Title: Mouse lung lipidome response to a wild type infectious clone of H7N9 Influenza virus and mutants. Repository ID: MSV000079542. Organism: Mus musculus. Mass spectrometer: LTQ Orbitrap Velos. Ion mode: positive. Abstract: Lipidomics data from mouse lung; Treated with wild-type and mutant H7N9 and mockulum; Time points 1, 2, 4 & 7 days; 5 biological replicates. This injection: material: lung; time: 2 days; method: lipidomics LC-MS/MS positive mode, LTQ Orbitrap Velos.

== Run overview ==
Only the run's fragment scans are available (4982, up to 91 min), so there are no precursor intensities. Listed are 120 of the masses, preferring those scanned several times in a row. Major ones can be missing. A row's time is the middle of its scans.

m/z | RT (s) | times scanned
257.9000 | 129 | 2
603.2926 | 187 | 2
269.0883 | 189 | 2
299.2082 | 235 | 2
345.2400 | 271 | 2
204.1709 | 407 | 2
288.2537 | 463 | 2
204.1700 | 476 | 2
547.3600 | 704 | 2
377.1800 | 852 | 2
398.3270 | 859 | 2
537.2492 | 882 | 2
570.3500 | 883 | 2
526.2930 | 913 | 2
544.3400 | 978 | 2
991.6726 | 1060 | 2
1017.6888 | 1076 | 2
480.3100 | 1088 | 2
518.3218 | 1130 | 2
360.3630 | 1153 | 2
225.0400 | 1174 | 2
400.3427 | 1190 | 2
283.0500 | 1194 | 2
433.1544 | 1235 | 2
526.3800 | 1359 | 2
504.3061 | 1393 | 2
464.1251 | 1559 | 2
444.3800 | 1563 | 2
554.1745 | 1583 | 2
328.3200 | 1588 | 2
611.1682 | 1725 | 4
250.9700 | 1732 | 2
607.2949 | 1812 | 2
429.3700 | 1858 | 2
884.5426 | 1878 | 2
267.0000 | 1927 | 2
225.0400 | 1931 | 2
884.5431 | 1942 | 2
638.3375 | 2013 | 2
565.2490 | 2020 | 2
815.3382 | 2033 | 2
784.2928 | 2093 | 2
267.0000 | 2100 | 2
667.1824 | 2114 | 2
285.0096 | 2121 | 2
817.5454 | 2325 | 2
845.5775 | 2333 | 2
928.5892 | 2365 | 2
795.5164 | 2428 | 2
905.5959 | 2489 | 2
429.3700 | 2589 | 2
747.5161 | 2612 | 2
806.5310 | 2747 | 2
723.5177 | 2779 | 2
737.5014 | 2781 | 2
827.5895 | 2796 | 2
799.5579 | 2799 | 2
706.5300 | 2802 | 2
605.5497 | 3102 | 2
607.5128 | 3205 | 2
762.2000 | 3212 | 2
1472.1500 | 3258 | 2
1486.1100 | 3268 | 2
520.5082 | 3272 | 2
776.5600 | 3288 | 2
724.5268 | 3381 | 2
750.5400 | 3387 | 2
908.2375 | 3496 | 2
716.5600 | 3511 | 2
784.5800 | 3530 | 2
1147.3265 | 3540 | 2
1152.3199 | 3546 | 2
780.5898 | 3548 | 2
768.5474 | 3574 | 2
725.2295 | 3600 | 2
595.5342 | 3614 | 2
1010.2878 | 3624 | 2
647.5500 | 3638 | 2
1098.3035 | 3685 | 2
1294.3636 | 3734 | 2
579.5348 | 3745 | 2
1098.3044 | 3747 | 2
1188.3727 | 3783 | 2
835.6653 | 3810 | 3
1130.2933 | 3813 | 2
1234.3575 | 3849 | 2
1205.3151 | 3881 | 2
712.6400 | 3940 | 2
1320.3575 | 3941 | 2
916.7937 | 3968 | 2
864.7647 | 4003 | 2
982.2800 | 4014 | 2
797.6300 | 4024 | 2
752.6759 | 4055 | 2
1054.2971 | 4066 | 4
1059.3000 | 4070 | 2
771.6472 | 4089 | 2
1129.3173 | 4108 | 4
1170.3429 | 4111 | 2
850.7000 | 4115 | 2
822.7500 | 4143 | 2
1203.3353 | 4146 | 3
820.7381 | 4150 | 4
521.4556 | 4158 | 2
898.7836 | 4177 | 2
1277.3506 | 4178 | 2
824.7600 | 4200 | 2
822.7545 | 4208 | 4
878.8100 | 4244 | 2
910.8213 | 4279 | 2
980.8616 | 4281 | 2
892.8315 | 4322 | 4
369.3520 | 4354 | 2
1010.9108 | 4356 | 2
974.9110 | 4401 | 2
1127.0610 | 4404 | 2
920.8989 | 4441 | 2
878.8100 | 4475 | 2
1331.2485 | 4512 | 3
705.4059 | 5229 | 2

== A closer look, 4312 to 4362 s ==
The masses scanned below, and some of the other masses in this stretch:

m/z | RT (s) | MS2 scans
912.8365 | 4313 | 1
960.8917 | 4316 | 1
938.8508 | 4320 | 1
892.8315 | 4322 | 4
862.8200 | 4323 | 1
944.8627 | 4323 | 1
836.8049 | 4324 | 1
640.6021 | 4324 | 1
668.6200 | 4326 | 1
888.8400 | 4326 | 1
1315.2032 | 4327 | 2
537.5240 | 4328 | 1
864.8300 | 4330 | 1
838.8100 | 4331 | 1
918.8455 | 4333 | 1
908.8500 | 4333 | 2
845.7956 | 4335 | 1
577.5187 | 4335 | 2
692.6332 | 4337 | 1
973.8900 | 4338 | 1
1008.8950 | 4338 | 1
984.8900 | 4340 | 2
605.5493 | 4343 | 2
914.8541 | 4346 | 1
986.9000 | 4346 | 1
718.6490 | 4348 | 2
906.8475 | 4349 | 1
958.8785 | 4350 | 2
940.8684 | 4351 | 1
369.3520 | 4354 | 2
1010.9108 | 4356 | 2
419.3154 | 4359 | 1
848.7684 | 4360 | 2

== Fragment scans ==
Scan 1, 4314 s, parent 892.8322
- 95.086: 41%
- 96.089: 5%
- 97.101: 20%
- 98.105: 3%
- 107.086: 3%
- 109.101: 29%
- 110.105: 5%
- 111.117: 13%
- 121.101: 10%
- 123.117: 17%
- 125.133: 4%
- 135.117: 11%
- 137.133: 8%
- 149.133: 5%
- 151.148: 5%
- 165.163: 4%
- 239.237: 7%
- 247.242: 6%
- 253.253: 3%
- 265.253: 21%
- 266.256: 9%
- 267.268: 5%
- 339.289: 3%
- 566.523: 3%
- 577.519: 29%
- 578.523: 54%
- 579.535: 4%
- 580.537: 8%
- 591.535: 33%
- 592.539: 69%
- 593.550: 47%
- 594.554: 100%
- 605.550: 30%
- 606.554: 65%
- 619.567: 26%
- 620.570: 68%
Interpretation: Lipid: TG 53:1 (C56H106O6, [M+NH4]+).
Assigned peaks: m/z 619.567 C40H75O4+ | m/z 605.550 C39H73O4+ | m/z 593.550 C38H73O4+ | m/z 591.535 C38H71O4+ | m/z 579.535 C37H71O4+ | m/z 577.519 C37H69O4+ | m/z 267.268 C18H35O+ | m/z 265.253 C18H33O+ | m/z 247.242 C18H31+ | m/z 239.237 C16H31O+ | m/z 151.148 C11H19+ | m/z 149.133 C11H17+ | m/z 137.133 C10H17+ | m/z 135.117 C10H15+ | m/z 125.133 C9H17+ | m/z 123.117 C9H15+ | m/z 121.101 C9H13+ | m/z 111.117 C8H15+ | m/z 109.101 C8H13+ | m/z 97.101 C7H13+ | m/z 95.086 C7H11+

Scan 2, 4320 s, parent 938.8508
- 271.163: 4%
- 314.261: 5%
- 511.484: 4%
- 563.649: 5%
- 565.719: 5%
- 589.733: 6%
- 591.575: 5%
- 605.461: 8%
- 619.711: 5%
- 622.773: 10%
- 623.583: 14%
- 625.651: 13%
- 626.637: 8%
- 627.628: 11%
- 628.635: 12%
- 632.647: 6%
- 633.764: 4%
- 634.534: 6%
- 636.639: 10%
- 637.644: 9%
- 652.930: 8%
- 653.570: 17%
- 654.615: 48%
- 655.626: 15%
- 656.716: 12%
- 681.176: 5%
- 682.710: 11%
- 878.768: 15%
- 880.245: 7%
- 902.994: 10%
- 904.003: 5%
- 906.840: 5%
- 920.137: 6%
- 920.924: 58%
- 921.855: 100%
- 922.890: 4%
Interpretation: Tentative composition C61H112NO5+. Estimated probability 0.59.
Assigned peaks: m/z 921.855 C61H111NO4+• | m/z 682.710 C44H92NO3+ | m/z 655.626 C41H83O5+ | m/z 627.628 C40H83O4+ | m/z 625.651 C41H85O3+ | m/z 619.711 C44H91+ | m/z 563.649 C40H83+

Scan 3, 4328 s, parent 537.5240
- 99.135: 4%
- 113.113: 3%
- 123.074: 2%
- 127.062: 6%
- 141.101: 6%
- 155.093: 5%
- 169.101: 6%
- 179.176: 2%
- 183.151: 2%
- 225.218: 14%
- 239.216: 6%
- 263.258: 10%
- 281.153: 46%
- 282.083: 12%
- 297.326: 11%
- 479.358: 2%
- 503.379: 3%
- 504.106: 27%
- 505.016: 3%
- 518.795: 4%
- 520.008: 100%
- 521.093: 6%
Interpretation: Low-mass fragments fit 169.101 C13H13+, 155.093 C6H11N4O+.

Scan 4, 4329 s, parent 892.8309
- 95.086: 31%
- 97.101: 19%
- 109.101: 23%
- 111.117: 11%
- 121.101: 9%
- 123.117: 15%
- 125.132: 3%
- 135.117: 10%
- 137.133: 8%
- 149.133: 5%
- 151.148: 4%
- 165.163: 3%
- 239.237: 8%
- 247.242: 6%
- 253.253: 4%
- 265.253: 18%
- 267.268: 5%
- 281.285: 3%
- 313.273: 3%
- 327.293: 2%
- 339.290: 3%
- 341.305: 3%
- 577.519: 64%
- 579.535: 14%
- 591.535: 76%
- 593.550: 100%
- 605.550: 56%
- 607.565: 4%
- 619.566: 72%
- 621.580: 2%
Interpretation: triacylglycerol; TG 53:1; C56H106O6; [M+NH4]+. Only the total of carbons and double bonds is known.
Assigned peaks: m/z 619.566 C40H75O4+ | m/z 607.565 C39H75O4+ | m/z 605.550 C39H73O4+ | m/z 593.550 C38H73O4+ | m/z 591.535 C38H71O4+ | m/z 579.535 C37H71O4+ | m/z 577.519 C37H69O4+ | m/z 267.268 C18H35O+ | m/z 265.253 C18H33O+ | m/z 247.242 C18H31+ | m/z 239.237 C16H31O+ | m/z 151.148 C11H19+ | m/z 149.133 C11H17+ | m/z 137.133 C10H17+ | m/z 135.117 C10H15+ | m/z 123.117 C9H15+ | m/z 121.101 C9H13+ | m/z 111.117 C8H15+ | m/z 109.101 C8H13+ | m/z 97.101 C7H13+ | m/z 95.086 C7H11+

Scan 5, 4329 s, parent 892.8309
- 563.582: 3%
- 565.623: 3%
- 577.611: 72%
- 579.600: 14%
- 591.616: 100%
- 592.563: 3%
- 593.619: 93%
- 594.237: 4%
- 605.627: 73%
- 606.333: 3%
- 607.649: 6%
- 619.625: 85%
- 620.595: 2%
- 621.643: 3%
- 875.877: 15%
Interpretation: Ion formula C56H110NO6+; adduct and structure open. A better scan would help confirm this.

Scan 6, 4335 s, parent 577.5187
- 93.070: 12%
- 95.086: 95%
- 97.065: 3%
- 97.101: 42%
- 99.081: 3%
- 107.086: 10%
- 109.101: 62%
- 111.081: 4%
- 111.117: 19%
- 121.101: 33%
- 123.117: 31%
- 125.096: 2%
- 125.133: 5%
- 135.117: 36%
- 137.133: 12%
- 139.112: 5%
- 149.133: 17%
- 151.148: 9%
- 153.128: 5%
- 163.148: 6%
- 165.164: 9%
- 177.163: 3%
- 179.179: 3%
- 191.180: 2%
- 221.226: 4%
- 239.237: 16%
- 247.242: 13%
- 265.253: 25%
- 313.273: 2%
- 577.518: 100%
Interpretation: Ion formula C37H69O4+; adduct and structure open. Estimated probability 1.00. Class: Glycerolipids.
Assigned peaks: m/z 577.518 precursor | m/z 265.253 C18H33O+ | m/z 247.242 C18H31+ | m/z 239.237 C16H31O+ | m/z 221.226 C16H29+ | m/z 165.164 C12H21+ | m/z 163.148 C12H19+ | m/z 153.128 C10H17O+ | m/z 151.148 C11H19+ | m/z 149.133 C11H17+ | m/z 139.112 C9H15O+ | m/z 137.133 C10H17+ | m/z 135.117 C10H15+ | m/z 125.133 C9H17+ | m/z 123.117 C9H15+ | m/z 121.101 C9H13+ | m/z 111.117 C8H15+ | m/z 109.101 C8H13+ | m/z 107.086 C8H11+ | m/z 97.101 C7H13+ | m/z 95.086 C7H11+ | m/z 93.070 C7H9+

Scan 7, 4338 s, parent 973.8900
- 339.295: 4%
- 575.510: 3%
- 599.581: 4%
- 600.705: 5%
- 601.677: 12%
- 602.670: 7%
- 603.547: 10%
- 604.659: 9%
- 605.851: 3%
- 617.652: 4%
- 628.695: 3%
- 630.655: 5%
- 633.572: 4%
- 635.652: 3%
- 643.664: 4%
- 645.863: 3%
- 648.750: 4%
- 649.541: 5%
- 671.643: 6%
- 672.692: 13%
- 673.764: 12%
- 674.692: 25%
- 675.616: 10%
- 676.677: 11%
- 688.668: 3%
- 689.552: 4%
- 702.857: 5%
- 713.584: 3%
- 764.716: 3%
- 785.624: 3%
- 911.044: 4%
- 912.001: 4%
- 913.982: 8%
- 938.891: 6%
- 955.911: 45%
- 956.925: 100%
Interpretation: Tentative composition C61H117N2O6+. Another ion of the same compound would help confirm this.

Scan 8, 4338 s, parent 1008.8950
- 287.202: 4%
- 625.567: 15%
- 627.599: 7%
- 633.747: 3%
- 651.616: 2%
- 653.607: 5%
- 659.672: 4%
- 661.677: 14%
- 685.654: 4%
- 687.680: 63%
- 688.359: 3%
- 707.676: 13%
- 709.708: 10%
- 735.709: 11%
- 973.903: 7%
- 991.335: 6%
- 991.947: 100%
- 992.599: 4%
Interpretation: Tentative composition C65H118NO6+. Estimated probability 0.80. Class: Glycerolipids.
Assigned peaks: m/z 709.708 C46H93O4+ | m/z 687.680 C50H87+ | m/z 659.672 C45H87O2+ | m/z 653.607 C41H81O5+ | m/z 287.202 C19H27O2+

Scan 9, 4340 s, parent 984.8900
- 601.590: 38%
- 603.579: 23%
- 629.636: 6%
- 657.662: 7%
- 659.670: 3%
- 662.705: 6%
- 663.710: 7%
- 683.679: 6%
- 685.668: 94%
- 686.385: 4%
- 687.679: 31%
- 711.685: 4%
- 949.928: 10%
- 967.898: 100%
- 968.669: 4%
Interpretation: Tentative composition C63H118NO6+. Estimated probability 0.87. Class: Glycerolipids. A better scan would help confirm this.
Assigned peaks: m/z 967.898 C63H117NO5+• | m/z 711.685 C45H91O5+ | m/z 685.668 C43H89O5+ | m/z 601.590 C41H77O2+

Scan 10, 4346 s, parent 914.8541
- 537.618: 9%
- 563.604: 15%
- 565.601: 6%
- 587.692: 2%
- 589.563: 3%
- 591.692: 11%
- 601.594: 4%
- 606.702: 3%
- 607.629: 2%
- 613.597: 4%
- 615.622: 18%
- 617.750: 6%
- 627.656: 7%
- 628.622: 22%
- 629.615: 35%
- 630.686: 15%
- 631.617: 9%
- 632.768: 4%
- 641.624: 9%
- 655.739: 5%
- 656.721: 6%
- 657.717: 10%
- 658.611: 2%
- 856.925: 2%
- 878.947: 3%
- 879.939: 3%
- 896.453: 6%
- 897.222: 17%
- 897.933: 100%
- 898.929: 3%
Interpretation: Tentative composition C59H112NO5+. A better scan would help confirm this.

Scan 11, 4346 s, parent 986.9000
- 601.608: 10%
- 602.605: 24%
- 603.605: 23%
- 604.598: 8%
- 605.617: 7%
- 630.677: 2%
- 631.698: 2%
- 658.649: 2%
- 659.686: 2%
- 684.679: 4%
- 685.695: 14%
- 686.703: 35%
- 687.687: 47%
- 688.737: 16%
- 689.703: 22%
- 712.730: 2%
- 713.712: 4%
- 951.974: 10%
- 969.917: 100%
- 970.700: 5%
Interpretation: Ion formula C63H118NO6+; adduct and structure open. The selected precursor is its M+2 isotope peak.

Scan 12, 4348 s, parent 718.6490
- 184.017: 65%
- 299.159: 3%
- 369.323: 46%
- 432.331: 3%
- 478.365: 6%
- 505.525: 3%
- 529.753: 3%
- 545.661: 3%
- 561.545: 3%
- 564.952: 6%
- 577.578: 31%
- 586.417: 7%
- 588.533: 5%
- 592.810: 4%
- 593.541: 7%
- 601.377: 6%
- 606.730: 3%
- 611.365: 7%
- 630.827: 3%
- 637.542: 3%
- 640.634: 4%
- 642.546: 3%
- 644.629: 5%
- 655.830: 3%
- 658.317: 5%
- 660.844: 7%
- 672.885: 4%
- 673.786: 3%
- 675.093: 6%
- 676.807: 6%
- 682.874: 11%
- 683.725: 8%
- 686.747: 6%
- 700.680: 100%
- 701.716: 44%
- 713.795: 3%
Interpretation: Tentative composition C49H84NO2+. A better scan would help confirm this.

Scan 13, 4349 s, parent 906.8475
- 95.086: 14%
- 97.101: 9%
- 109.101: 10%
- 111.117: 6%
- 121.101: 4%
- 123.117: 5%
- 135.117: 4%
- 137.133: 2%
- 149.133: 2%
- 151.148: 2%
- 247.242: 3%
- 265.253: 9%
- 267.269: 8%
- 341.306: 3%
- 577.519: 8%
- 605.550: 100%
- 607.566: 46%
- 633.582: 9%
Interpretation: [M+NH4]+ of TG 54:1, C57H108O6 (rule-based lipid annotation).
Assigned peaks: m/z 633.582 C41H77O4+ | m/z 607.566 C39H75O4+ | m/z 605.550 C39H73O4+ | m/z 577.519 C37H69O4+ | m/z 267.269 C18H35O+ | m/z 265.253 C18H33O+ | m/z 135.117 C10H15+ | m/z 123.117 C9H15+ | m/z 111.117 C8H15+ | m/z 109.101 C8H13+ | m/z 97.101 C7H13+ | m/z 95.086 C7H11+

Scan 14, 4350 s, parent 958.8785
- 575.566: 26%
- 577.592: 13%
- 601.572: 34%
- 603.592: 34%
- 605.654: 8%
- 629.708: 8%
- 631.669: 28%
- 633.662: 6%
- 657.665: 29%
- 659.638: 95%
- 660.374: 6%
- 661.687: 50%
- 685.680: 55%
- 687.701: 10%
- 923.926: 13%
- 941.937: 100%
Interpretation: Tentative composition C61H116NO6+.

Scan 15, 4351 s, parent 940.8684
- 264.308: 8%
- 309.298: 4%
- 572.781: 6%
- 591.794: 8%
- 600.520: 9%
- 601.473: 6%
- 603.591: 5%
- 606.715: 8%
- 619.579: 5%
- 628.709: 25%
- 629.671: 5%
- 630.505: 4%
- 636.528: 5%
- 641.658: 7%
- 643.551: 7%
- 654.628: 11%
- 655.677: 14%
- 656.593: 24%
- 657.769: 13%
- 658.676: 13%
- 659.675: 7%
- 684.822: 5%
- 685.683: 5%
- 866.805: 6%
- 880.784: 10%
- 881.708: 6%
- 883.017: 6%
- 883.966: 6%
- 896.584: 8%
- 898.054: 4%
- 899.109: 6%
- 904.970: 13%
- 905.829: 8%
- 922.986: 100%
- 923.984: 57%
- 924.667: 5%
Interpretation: Tentative composition C61H114NO5+. Another ion of the same compound would help confirm this.

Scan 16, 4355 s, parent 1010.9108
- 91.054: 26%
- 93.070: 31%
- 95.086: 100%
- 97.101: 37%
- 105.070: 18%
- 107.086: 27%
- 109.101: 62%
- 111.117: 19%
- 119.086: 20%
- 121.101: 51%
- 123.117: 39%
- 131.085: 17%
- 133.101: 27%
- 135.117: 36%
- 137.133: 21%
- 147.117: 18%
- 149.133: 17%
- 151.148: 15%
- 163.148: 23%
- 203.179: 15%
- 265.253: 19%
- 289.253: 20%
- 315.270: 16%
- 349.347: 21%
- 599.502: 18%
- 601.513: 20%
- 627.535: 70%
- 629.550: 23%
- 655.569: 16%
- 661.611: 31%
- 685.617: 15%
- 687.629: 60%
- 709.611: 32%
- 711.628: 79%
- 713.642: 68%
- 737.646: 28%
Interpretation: triacylglycerol; TG 62:5; C65H116O6; [M+NH4]+. Only the total of carbons and double bonds is known.
Assigned peaks: m/z 737.646 C49H85O4+ | m/z 713.642 C47H85O4+ | m/z 711.628 C47H83O4+ | m/z 709.611 C47H81O4+ | m/z 687.629 C45H83O4+ | m/z 685.617 C45H81O4+ | m/z 661.611 C43H81O4+ | m/z 655.569 C43H75O4+ | m/z 629.550 C41H73O4+ | m/z 627.535 C41H71O4+ | m/z 599.502 C39H67O4+ | m/z 349.347 C24H45O+ | m/z 315.270 C22H35O+ | m/z 289.253 C20H33O+ | m/z 265.253 C18H33O+ | m/z 203.179 C15H23+ | m/z 163.148 C12H19+ | m/z 151.148 C11H19+ | m/z 149.133 C11H17+ | m/z 147.117 C11H15+ | m/z 137.133 C10H17+ | m/z 135.117 C10H15+ | m/z 133.101 C10H13+ | m/z 131.085 C10H11+ | m/z 123.117 C9H15+ | m/z 121.101 C9H13+ | m/z 119.086 C9H11+ | m/z 111.117 C8H15+ | m/z 109.101 C8H13+ | m/z 107.086 C8H11+ | m/z 105.070 C8H9+ | m/z 97.101 C7H13+ | m/z 95.086 C7H11+ | m/z 93.070 C7H9+ | m/z 91.054 C7H7+

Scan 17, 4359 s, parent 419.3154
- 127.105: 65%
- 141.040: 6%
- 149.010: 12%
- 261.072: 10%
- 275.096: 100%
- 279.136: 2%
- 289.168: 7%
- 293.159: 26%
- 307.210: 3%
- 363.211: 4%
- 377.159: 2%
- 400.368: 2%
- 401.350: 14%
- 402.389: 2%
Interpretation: Tentative composition C26H43O4+. A better scan would help confirm this. Much of the strong signal is not assigned to this ion.

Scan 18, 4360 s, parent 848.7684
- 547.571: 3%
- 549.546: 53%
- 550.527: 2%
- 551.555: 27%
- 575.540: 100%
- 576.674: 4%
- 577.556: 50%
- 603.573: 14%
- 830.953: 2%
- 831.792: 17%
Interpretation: Ion formula C53H102NO6+; adduct and structure open. Estimated probability 0.91. Class: Glycerolipids. A better scan would help confirm this.
Assigned peaks: m/z 603.573 C40H75O3+ | m/z 577.556 C38H73O3+ | m/z 575.540 C38H71O3+

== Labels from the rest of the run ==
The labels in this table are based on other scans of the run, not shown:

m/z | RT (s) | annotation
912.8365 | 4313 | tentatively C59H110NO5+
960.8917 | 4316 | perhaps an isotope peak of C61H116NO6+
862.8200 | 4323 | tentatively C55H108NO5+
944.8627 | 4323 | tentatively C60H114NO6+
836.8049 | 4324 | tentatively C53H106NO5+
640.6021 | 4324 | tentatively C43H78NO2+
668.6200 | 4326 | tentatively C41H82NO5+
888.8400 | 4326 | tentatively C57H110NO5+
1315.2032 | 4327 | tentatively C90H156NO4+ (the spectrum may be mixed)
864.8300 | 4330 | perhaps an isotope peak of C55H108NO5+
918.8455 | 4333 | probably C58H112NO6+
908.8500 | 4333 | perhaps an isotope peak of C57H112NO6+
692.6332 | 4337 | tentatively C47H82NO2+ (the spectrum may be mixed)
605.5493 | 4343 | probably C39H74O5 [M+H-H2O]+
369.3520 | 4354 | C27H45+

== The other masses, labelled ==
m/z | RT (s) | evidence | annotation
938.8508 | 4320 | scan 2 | tentatively C61H112NO5+
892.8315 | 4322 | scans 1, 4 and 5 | TG 53:1, C56H106O6 [M+NH4]+
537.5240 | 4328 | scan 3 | not assigned
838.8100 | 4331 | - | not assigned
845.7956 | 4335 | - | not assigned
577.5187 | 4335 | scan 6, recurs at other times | C37H69O4+ (perhaps background, or a peak's tail)
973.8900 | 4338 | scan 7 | tentatively C61H117N2O6+
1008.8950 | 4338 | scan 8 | tentatively C65H118NO6+
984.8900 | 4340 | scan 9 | tentatively C63H118NO6+
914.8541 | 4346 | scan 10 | tentatively C59H112NO5+
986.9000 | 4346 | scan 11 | perhaps an isotope peak of C63H118NO6+
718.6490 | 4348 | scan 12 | tentatively C49H84NO2+
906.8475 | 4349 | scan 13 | TG 54:1, C57H108O6 [M+NH4]+
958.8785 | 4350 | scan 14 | tentatively C61H116NO6+
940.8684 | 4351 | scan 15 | tentatively C61H114NO5+
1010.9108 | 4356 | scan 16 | TG 62:5, C65H116O6 [M+NH4]+
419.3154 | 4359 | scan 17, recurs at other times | tentatively C26H43O4+ (the spectrum may be mixed) (perhaps background, or a peak's tail)
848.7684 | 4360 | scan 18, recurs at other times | probably C53H102NO6+ (perhaps background, or a peak's tail)